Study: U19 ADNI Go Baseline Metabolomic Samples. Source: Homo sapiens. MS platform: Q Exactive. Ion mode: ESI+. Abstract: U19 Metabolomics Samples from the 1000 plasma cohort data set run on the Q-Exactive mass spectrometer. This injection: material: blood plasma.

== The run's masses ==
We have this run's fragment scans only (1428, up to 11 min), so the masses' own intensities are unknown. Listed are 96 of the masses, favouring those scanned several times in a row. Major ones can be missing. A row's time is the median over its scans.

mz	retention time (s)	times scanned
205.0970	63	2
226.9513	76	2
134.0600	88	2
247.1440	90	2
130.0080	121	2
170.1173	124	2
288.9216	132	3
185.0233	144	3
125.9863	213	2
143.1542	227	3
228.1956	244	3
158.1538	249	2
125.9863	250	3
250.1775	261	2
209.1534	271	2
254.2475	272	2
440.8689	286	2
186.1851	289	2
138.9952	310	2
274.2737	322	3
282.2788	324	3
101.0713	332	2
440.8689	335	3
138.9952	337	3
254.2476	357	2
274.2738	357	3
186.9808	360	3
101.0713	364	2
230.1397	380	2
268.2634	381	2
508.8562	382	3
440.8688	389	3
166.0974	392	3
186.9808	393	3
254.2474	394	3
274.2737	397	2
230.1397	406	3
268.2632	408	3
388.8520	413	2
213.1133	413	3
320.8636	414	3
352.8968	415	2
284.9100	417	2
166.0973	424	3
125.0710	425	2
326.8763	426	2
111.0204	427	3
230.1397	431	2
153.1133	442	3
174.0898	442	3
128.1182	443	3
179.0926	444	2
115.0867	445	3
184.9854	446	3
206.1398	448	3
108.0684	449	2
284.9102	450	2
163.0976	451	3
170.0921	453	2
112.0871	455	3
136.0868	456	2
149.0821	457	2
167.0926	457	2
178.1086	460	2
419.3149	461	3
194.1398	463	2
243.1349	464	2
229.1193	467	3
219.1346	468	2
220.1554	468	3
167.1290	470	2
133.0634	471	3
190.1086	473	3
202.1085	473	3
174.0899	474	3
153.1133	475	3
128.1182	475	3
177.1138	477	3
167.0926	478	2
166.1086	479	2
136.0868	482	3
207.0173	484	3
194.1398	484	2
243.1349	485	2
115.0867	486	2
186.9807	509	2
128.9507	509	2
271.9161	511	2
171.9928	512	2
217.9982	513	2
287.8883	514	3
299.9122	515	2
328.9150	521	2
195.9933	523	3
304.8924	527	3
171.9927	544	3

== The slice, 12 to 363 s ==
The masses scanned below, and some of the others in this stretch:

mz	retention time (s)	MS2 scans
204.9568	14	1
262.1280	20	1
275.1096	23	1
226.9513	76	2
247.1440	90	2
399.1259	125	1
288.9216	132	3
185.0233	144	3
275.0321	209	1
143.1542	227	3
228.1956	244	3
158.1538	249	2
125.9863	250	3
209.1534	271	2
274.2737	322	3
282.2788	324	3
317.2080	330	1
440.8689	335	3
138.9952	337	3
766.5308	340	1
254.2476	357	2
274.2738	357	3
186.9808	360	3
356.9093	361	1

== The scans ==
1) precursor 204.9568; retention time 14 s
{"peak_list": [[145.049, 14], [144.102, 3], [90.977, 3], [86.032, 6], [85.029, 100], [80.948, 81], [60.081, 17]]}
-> Reads as inorganic or metal-containing ion. This scan alone may not settle the call.

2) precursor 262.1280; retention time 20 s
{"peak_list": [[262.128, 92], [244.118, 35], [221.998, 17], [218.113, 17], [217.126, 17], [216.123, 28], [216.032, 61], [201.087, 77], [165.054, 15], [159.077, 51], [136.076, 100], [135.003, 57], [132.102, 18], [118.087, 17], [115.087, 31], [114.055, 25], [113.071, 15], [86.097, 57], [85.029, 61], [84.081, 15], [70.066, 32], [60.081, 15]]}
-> Ion formula probably C11H20NO6+.
Fragment ions:
- 60.081 C3H10N+
- 70.066 C4H8N+
- 84.081 C5H10N+
- 85.029 C4H5O2+
- 86.097 C5H12N+
- 114.055 C5H8NO2+
- 118.087 C5H12NO2+
- 132.102 C6H14NO2+
- 136.076 C8H10NO+
- 165.054 C9H9O3+
- 216.123 C10H18NO4+
- 244.118 C11H18NO5+
- 262.128 C11H20NO6+ (precursor)

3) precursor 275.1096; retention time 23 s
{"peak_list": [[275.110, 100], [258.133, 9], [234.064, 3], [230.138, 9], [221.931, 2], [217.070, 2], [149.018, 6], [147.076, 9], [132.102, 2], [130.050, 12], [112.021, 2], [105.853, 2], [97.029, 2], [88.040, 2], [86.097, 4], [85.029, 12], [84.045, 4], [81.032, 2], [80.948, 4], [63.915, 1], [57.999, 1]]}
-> Low-mass fragments fit 147.076 C5H11N2O3+, 130.050 C5H8NO3+, 97.029 C5H5O2+, 85.029 C4H5O2+. Formula: undetermined. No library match.

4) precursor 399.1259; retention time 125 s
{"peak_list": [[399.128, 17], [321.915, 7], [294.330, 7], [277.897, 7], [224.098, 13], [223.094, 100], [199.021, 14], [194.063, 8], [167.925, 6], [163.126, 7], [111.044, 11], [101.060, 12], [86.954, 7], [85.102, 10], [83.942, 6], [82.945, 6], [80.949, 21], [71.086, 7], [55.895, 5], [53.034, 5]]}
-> Ion formula probably C16H24NaO10+.
Fragment ions:
- 71.086 C5H11+
- 85.102 C6H13+
- 101.060 C5H9O2+
- 111.044 C6H7O2+
- 199.021 C6H8NaO6+
- 223.094 C10H16NaO4+
- 399.128 C16H24NaO10+ (precursor)

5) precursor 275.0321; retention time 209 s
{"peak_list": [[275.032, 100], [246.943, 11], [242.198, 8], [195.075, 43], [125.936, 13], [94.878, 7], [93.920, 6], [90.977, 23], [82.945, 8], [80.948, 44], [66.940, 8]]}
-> Reads as inorganic or metal-containing ion.

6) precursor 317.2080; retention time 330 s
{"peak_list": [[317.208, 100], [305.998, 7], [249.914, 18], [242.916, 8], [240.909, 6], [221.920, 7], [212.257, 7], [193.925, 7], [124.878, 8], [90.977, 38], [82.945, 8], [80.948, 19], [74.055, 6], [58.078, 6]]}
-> The ion is C18H30NaO3+. Another ion of the same compound would help confirm this.

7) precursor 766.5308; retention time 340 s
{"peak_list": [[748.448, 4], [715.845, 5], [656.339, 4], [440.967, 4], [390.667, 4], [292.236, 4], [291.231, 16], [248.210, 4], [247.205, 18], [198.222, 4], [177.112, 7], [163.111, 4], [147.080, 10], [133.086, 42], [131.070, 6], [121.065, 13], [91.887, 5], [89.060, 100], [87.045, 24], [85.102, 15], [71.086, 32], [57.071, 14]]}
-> Tentatively CCCCCCCCCc1ccc(OCCOCCOCCOCCOCCOCCOCCOCCOCCOCCOCCOCCO)cc1 or a related isomer (C39H72O13, [M+NH4]+). Likely class: Phenol ethers.
Fragment ions:
- 57.071 C4H9+
- 71.086 C5H11+
- 85.102 C6H13+
- 87.045 C4H7O2+
- 89.060 C4H9O2+
- 121.065 C8H9O+
- 131.070 C6H11O3+
- 133.086 C6H13O3+
- 147.080 C10H11O+
- 177.112 C8H17O4+
- 247.205 C17H27O+
- 291.231 C19H31O2+
Possible structures for C39H72O13 [M+NH4]+ (probability):
- CCCCCCCCCc1ccc(OCCOCCOCCOCCOCCOCCOCCOCCOCCOCCOCCOCCO)cc1 (0.34)
- CCCCCCC(C)(C)c1ccc(OCCOCCOCCOCCOCCOCCOCCOCCOCCOCCOCCOCCO)cc1 (0.10)
- CCC(C)CCC(CC)c1ccc(OCCOCCOCCOCCOCCOCCOCCOCCOCCOCCOCCOCCO)cc1 (0.06)
- CCCCC(CCCC)c1ccc(OCCOCCOCCOCCOCCOCCOCCOCCOCCOCCOCCOCCO)cc1 (0.03)
- not listed (0.47)

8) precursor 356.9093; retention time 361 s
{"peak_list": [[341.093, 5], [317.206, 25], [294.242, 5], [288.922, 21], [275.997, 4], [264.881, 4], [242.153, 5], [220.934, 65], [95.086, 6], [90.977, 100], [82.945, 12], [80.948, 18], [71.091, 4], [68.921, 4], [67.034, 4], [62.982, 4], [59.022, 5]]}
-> Reads as inorganic or metal-containing ion. This scan alone may not settle the call.

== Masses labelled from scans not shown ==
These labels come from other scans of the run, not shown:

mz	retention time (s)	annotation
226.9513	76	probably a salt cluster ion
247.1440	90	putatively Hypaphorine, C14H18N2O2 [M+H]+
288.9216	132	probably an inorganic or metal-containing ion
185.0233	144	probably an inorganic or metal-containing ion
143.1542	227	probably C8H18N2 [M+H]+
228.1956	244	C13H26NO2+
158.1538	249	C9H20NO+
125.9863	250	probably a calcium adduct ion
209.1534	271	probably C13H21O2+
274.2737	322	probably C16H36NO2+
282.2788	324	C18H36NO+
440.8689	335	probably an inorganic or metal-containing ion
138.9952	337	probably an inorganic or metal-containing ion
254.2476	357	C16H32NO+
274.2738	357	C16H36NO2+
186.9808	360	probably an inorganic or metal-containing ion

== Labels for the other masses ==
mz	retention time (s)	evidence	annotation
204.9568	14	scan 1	probably an inorganic or metal-containing ion
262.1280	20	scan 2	tentatively C11H20NO6+
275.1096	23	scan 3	unlabelled
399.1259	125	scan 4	tentatively C16H24NaO10+
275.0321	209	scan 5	probably an inorganic or metal-containing ion
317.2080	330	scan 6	probably C18H30NaO3+
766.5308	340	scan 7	tentatively CCCCCCCCCc1ccc(OCCOCCOCCOCCOCCOCCOCCOCCOCCOCCOCCOCCO)cc1 or an isomer, C39H72O13 [M+NH4]+, usually a lab contaminant
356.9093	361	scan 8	probably an inorganic or metal-containing ion